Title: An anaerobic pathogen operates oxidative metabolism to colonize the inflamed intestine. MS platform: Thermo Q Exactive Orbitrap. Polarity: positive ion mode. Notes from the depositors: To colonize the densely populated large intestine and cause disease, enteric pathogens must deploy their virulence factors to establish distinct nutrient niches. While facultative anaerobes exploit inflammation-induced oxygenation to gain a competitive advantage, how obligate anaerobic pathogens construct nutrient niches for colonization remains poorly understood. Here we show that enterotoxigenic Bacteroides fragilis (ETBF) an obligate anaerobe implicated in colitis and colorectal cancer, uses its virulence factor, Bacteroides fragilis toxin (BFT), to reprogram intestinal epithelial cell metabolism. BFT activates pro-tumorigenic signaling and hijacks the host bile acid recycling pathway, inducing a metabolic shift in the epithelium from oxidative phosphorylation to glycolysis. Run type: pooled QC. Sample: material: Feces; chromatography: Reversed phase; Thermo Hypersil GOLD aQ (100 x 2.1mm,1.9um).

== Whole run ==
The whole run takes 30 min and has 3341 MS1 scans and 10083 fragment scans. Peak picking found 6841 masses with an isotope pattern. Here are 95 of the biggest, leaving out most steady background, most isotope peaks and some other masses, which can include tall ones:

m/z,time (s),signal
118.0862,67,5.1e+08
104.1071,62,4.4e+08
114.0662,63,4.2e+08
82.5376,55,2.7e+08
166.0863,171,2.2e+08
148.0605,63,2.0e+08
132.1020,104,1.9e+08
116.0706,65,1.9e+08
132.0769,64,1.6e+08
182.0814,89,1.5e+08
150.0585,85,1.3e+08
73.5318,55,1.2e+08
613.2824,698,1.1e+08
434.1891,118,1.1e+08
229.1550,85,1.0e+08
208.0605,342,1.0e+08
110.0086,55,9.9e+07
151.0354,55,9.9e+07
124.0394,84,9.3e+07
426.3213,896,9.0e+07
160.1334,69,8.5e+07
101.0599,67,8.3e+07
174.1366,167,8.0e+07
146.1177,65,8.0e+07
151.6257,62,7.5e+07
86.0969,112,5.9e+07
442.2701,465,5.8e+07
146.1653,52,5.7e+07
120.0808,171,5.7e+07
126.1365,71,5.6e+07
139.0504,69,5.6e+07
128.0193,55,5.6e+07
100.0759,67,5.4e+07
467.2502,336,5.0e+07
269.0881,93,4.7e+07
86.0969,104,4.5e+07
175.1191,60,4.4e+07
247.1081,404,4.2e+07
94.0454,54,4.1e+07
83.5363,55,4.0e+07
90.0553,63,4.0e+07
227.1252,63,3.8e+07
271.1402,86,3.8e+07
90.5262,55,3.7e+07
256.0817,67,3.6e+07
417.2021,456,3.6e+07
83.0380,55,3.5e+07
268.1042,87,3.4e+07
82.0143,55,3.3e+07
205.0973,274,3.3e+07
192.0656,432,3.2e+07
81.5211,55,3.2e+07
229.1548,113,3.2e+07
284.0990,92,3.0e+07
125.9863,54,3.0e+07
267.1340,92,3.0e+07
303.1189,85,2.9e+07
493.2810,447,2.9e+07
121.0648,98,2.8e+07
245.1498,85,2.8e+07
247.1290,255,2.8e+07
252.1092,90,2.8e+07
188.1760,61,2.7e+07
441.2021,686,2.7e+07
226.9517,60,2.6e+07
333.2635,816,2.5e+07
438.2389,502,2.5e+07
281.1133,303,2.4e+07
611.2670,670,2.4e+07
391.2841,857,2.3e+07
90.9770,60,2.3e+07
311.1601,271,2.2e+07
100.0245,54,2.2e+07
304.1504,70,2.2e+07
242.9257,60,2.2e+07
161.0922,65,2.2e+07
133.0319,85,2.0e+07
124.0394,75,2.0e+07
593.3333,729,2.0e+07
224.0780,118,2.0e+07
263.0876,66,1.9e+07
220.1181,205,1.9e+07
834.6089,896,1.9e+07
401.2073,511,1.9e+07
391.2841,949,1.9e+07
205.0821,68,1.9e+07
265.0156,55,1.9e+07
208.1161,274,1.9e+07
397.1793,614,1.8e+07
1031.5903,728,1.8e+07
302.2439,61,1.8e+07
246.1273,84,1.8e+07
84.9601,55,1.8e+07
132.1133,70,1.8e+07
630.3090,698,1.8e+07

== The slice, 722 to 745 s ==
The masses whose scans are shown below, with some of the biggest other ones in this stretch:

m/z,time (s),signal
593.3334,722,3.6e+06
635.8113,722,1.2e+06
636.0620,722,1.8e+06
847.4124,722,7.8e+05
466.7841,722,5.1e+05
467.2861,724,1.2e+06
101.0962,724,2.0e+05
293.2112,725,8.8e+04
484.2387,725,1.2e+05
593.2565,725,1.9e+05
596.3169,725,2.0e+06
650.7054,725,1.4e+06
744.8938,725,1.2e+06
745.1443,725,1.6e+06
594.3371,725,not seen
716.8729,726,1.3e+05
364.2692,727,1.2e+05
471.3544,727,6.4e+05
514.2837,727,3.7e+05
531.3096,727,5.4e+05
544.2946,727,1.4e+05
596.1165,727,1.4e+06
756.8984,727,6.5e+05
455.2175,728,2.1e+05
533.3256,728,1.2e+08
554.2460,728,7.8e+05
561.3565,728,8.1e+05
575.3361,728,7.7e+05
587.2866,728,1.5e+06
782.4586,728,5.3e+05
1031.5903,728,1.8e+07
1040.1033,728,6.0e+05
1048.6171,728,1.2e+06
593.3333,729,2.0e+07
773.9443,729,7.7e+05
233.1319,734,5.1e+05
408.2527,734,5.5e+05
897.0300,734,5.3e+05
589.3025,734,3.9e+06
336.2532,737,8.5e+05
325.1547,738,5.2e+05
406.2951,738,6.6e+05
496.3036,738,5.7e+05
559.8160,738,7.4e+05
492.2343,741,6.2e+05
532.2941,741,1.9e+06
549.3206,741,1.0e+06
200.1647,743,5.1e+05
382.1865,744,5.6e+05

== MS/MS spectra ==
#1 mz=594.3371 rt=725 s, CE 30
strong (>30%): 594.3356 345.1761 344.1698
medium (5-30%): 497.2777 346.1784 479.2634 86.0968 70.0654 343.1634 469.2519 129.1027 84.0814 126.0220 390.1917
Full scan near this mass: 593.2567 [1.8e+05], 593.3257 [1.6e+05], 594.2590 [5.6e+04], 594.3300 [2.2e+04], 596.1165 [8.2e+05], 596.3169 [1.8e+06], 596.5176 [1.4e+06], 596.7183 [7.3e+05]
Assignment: Ion formula probably C33H45N4O6+. What was isolated is the M+1 isotope of that ion.

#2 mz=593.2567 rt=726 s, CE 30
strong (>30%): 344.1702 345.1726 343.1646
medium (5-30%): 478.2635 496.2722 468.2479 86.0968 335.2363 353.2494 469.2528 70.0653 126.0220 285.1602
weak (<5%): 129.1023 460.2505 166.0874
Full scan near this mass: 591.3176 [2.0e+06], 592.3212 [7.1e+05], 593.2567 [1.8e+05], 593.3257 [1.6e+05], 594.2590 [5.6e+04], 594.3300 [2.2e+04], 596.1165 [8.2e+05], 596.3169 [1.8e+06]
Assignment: Low-mass fragments fit 86.0968 C5H12N+, 70.0653 C4H8N+. The spectrum may be mixed.

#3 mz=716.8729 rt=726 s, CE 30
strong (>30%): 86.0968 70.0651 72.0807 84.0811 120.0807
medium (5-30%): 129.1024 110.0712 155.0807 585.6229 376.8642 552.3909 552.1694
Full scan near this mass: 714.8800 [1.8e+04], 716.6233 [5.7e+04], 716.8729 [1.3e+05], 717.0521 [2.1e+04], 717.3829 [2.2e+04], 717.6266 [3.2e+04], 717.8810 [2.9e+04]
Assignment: Low-mass fragments fit 129.1024 C6H13N2O+, 120.0807 C8H10N+, 110.0712 C5H8N3+, 86.0968 C5H12N+, 84.0811 C5H10N+, 72.0807 C4H10N+, 70.0651 C4H8N+.

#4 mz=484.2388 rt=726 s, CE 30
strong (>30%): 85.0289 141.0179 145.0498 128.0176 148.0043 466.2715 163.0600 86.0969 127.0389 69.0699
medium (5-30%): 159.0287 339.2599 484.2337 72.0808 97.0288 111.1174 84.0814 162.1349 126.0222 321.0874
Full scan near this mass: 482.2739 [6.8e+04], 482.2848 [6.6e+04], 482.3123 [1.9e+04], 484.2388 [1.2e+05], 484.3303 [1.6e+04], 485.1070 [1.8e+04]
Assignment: Ion formula probably C20H38NO12+.
Annotated peaks:
  484.2337: C20H38NO12+ precursor
  163.0600: C6H11O5+
  159.0287: C6H7O5+
  145.0498: C6H9O4+
  141.0179: C6H5O4+
  127.0389: C6H7O3+
  111.1174: C8H15+
  97.0288: C5H5O2+
  86.0969: C5H12N+
  85.0289: C4H5O2+
  84.0814: C5H10N+
  72.0808: C4H10N+
  69.0699: C5H9+

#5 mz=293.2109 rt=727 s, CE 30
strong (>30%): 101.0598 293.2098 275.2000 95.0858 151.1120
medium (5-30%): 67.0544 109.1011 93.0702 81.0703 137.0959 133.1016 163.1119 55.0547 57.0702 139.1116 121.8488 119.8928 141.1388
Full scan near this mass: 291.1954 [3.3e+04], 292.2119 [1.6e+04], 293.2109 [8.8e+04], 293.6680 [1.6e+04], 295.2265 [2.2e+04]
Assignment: Ion formula probably C18H29O3+. This spectrum alone may not be enough to confirm it.
Annotated peaks:
  293.2098: C18H29O3+ precursor
  275.2000: C18H27O2+ (H2O lost)
  163.1119: C11H15O+
  151.1120: C10H15O+
  139.1116: C9H15O+
  137.0959: C9H13O+
  133.1016: C10H13+
  109.1011: C8H13+
  101.0598: C5H9O2+
  95.0858: C7H11+
  93.0702: C7H9+
  81.0703: C6H9+
  67.0544: C5H7+
  57.0702: C4H9+
  55.0547: C4H7+

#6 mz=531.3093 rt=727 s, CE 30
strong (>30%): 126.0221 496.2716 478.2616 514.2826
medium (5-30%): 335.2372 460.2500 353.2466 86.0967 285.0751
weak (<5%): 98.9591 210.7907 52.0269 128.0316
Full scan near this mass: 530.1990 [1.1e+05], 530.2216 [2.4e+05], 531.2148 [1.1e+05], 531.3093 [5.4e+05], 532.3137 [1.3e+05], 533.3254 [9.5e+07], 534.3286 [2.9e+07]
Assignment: Likely formula C26H43NO7S ([M+NH4]+, ion C26H47N2O7S+). Likely class: Steroids and steroid derivatives.
Possible structures for C26H43NO7S [M+NH4]+ (probability):
  CC(CCC(=O)NCCS(=O)(=O)O)C1CCC2C3C(=O)C(O)C4CC(O)CCC4(C)C3CCC12C (in silico) (0.14)
  7-oxo-taurodeoxycholate, CC(CCC(=O)NCCS(=O)(=O)O)C1CCC2C3C(=O)CC4CC(O)CCC4(C)C3CC(O)C12C (0.14)
  none of these (0.72)
Annotated peaks:
  514.2826: C26H44NO7S+ (NH3 lost)
  496.2716: C26H42NO6S+ (H2O + NH3 lost)
  478.2616: C26H40NO5S+ (2 H2O + NH3 lost)
  460.2500: C23H40O7S+•
  353.2466: C16H37N2O4S+
  126.0221: C2H8NO3S+
  86.0967: C5H12N+

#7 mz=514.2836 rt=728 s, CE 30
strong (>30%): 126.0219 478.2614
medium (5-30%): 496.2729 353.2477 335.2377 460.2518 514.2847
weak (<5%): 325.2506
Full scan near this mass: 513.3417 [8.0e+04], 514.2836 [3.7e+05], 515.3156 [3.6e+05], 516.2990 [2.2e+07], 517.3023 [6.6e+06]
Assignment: Elutes with scan 6, and the two masses fit one molecule, C26H43NO7S, as [M+NH4]+ there and [M+H]+ here. The ion is then C26H44NO7S+.
Annotated peaks:
  514.2847: C26H44NO7S+ precursor
  496.2729: C26H42NO6S+ (H2O lost)
  478.2614: C26H40NO5S+ (2 H2O lost)
  460.2518: C26H38NO4S+ (3 H2O lost)
  353.2477: C24H33O2+
  335.2377: C24H31O+
  126.0219: C2H8NO3S+

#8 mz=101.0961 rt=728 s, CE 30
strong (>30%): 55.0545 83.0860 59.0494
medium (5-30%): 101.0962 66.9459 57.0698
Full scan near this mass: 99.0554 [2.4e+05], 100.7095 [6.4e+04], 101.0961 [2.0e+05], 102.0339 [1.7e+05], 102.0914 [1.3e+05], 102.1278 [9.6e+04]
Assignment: Likely formula C6H12O ([M+H]+, ion C6H13O+).
Possible structures for C6H12O [M+H]+ (probability):
  Ethyl isopropyl ketone, CCC(=O)C(C)C (0.12)
  Methyl isobutyl ketone, CC(=O)CC(C)C (0.03)
  none of these (0.85)
Annotated peaks:
  101.0962: C6H13O+ precursor
  83.0860: C6H11+ (H2O lost)
  59.0494: C3H7O+ (C3H6 lost)
  57.0698: C4H9+ (C2H4O lost)
  55.0545: C4H7+ (C2H6O lost)

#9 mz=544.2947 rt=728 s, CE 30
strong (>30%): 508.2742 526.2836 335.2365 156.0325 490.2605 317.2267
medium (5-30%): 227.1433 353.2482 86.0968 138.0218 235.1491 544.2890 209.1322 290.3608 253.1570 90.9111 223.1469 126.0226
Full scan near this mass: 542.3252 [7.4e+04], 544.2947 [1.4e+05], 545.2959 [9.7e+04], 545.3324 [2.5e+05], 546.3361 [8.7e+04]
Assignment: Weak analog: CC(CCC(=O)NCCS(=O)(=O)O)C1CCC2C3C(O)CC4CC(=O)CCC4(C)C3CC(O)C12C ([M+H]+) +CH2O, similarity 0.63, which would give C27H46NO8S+. Mass differences fit H2O to 526.2836, 2 H2O to 508.2742. Low-mass fragments fit 86.0968 C5H12N+.

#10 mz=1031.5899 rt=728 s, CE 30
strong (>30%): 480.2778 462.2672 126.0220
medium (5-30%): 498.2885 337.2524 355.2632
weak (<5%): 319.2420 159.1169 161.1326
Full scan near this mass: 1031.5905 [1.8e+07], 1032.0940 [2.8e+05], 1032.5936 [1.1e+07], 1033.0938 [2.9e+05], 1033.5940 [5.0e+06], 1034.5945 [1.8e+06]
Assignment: The ion is C52H91N2O14S2+.
Annotated peaks:
  498.2885: C26H44NO6S+
  480.2778: C26H42NO5S+
  462.2672: C26H40NO4S+
  355.2632: C24H35O2+
  126.0220: C2H8NO3S+

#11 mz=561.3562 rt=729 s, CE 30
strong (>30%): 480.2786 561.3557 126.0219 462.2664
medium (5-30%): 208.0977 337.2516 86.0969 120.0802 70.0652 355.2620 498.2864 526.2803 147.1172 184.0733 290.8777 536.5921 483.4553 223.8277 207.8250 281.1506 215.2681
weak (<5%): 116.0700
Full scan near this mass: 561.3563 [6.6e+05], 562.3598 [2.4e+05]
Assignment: Low-mass fragments fit 147.1172 C11H15+, 86.0969 C5H12N+, 70.0652 C4H8N+.

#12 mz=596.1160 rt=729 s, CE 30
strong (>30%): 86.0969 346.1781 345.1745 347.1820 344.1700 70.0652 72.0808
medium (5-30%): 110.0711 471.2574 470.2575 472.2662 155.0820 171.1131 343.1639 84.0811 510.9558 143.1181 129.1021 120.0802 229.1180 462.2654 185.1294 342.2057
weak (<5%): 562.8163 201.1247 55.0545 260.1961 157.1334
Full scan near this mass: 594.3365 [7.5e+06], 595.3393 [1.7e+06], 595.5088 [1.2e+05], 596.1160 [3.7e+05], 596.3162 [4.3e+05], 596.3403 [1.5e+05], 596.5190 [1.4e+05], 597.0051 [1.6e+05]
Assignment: Low-mass fragments fit 171.1131 C8H15N2O2+, 155.0820 C7H11N2O2+, 143.1181 C7H15N2O+, 129.1021 C6H13N2O+, 110.0711 C5H8N3+, 86.0969 C5H12N+, 84.0811 C5H10N+, 72.0808 C4H10N+, 70.0652 C4H8N+. The spectrum may be mixed.

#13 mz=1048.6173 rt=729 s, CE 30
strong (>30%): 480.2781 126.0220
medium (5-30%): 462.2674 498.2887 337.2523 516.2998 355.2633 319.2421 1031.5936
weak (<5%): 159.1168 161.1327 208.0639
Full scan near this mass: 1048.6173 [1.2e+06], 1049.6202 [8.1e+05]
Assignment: The ion is C52H94N3O14S2+. This ion alone may not settle the call.
Annotated peaks:
  1031.5936: C52H91N2O14S2+ (NH3 lost)
  498.2887: C26H44NO6S+
  480.2781: C26H42NO5S+
  355.2633: C24H35O2+
  161.1327: C12H17+
  159.1168: C12H15+
  126.0220: C2H8NO3S+

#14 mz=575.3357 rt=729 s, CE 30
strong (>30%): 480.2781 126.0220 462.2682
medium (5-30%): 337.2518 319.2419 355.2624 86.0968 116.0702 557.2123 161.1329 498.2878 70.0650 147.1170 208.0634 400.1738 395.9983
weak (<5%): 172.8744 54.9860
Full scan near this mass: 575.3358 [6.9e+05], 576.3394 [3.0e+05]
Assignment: Likely formula C28H47NO8S ([M+NH4]+, ion C28H51N2O8S+).
Annotated peaks:
  498.2878: C26H44NO6S+ (C2H7NO2 lost)
  480.2781: C26H42NO5S+
  462.2682: C26H40NO4S+
  337.2518: C16H37N2O3S+
  319.2419: C16H35N2O2S+
  161.1329: C12H17+
  147.1170: C11H15+
  126.0220: C2H8NO3S+
  116.0702: C5H10NO2+
  86.0968: C5H12N+
  70.0650: C4H8N+

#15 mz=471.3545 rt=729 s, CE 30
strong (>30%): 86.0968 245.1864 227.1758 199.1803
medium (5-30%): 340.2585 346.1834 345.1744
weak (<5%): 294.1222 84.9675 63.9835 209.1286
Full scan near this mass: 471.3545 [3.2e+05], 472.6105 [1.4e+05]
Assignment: Likely formula C24H46N4O5 ([M+H]+, ion C24H47N4O5+).
Annotated peaks:
  245.1864: C12H25N2O3+
  227.1758: C12H23N2O2+
  209.1286: C11H17N2O2+
  199.1803: C11H23N2O+
  86.0968: C5H12N+

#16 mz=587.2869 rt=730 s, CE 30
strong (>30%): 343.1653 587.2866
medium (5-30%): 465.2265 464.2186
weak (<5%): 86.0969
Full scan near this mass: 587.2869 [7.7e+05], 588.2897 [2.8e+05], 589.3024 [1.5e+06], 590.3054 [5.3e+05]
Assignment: Likely formula C33H38N4O6 ([M+H]+, ion C33H39N4O6+).
Possible structures for C33H38N4O6 [M+H]+ (probability):
  C=CC1=C(C)C(Cc2[nH]c(C=C3N=C(CC4NC(=O)C(C)=C4C=C)C(C)=C3CCC(=O)O)c(CCC(=O)O)c2C)NC1=O (in silico) (0.13)
  none of these (0.87)
Annotated peaks:
  587.2866: C33H39N4O6+ precursor
  464.2186: C26H30N3O5+
  343.1653: C19H23N2O4+
  86.0969: C5H12N+

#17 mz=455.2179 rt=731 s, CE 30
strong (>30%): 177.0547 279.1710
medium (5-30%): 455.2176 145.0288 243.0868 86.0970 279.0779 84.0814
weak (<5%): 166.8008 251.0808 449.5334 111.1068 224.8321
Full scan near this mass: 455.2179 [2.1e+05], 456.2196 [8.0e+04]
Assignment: Likely formula C25H30N2O6 ([M+H]+, ion C25H31N2O6+).
Possible structures for C25H30N2O6 [M+H]+ (probability):
  COc1cc(C=CC(=O)NCCCCCNC(=O)C=Cc2ccc(O)c(OC)c2)ccc1O (in silico) (0.21)
  none of these (0.79)
Annotated peaks:
  455.2176: C25H31N2O6+ precursor
  279.1710: C15H23N2O3+
  243.0868: C11H15O6+
  177.0547: C10H9O3+
  145.0288: C9H5O2+
  86.0970: C5H12N+
  84.0814: C5H10N+

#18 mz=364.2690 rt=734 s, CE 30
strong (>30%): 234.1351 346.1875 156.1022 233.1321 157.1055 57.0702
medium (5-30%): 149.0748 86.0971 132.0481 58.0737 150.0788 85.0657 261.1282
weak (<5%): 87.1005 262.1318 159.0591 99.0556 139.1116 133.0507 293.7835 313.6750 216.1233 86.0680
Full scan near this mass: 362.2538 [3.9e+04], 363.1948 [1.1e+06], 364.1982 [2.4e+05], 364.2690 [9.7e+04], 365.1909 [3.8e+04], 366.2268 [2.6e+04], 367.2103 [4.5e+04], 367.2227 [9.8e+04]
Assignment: Low-mass fragments fit 156.1022 C8H14NO2+, 57.0702 C4H9+. The spectrum may be mixed.

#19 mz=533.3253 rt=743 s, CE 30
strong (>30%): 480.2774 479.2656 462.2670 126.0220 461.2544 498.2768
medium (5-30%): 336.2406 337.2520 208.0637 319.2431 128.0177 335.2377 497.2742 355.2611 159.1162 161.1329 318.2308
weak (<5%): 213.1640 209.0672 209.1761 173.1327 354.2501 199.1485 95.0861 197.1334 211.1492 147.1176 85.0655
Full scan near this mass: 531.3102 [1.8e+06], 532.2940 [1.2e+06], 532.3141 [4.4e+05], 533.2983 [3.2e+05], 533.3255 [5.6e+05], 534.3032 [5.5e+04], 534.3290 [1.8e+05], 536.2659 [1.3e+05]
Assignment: [M+NH4]+ of C26H45NO7S; a weak lead is taurohyocholic acid, CC(CCC(=O)NCCS(=O)(=O)O)C1CCC2C3C(O)C(O)C4CC(O)CCC4(C)C3CCC12C or something close to it.
Annotated peaks:
  480.2774: C26H42NO5S+ (2 H2O + NH3 lost)
  462.2670: C26H40NO4S+
  354.2501: C16H36NO7+
  336.2406: C19H32N2O3+•
  319.2431: C24H31+
  213.1640: C16H21+
  208.0637: C7H14NO4S+
  199.1485: C15H19+
  173.1327: C13H17+
  161.1329: C12H17+
  159.1162: C12H15+
  126.0220: C2H8NO3S+

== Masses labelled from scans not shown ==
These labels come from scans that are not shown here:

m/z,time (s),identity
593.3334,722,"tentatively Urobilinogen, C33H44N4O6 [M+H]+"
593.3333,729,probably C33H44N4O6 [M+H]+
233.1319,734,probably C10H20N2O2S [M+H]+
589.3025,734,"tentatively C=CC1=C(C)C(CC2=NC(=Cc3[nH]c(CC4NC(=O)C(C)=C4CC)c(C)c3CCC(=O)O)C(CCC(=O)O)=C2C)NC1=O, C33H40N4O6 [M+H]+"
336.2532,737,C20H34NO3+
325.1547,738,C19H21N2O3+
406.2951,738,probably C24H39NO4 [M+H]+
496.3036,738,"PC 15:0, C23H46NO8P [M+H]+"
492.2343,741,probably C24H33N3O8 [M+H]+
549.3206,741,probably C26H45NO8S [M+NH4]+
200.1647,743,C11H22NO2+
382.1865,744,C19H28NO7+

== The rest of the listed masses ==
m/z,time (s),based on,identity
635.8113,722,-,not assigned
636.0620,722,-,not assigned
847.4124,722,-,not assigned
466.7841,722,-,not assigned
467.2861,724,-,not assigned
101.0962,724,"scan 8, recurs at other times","probably C6H12O [M+H]+ (perhaps background, or a peak's tail)"
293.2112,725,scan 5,tentatively C18H29O3+
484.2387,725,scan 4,tentatively C20H38NO12+
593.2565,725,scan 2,not assigned
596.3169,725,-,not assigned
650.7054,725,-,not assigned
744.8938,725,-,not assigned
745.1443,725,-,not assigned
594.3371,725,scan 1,"perhaps an isotope peak of C33H45N4O6+ (not in the survey scan, so doubtful)"
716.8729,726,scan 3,not assigned
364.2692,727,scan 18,not assigned
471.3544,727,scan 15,probably C24H46N4O5 [M+H]+
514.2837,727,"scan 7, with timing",probably [M+H]+ of the molecule that gives 531.3096 (C26H43NO7S)
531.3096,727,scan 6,probably C26H43NO7S [M+NH4]+
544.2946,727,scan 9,not assigned
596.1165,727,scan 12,not assigned
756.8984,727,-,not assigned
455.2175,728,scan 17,probably C25H30N2O6 [M+H]+
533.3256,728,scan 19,"tentatively taurohyocholic acid or an isomer, C26H45NO7S [M+NH4]+"
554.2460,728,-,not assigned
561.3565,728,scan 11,not assigned
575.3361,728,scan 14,probably C28H47NO8S [M+NH4]+
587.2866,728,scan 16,probably C33H38N4O6 [M+H]+
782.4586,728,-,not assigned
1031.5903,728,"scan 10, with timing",probably [2M+H]+ of the molecule that gives 533.3256 (tentatively taurohyocholic acid or an isomer)
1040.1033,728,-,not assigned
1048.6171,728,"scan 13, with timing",probably [2M+NH4]+ of the molecule that gives 533.3256 (tentatively taurohyocholic acid or an isomer)
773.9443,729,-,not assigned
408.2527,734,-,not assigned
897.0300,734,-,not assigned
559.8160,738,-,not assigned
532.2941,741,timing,probably [M+H]+ of the molecule that gives 549.3206 (C26H45NO8S)

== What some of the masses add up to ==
- At 727 s, 2 masses probably come from one molecule, C26H43NO7S: 531.3096 [M+NH4]+ and 514.2837 [M+H]+.
- At 728 s, 3 masses probably come from one molecule, tentatively taurohyocholic acid or an isomer (C26H45NO7S): 533.3256 [M+NH4]+, 1031.5903 [2M+H]+ and 1048.6171 [2M+NH4]+.
- At 741 s, 2 masses probably come from one molecule, C26H45NO8S: 549.3206 [M+NH4]+ and 532.2941 [M+H]+.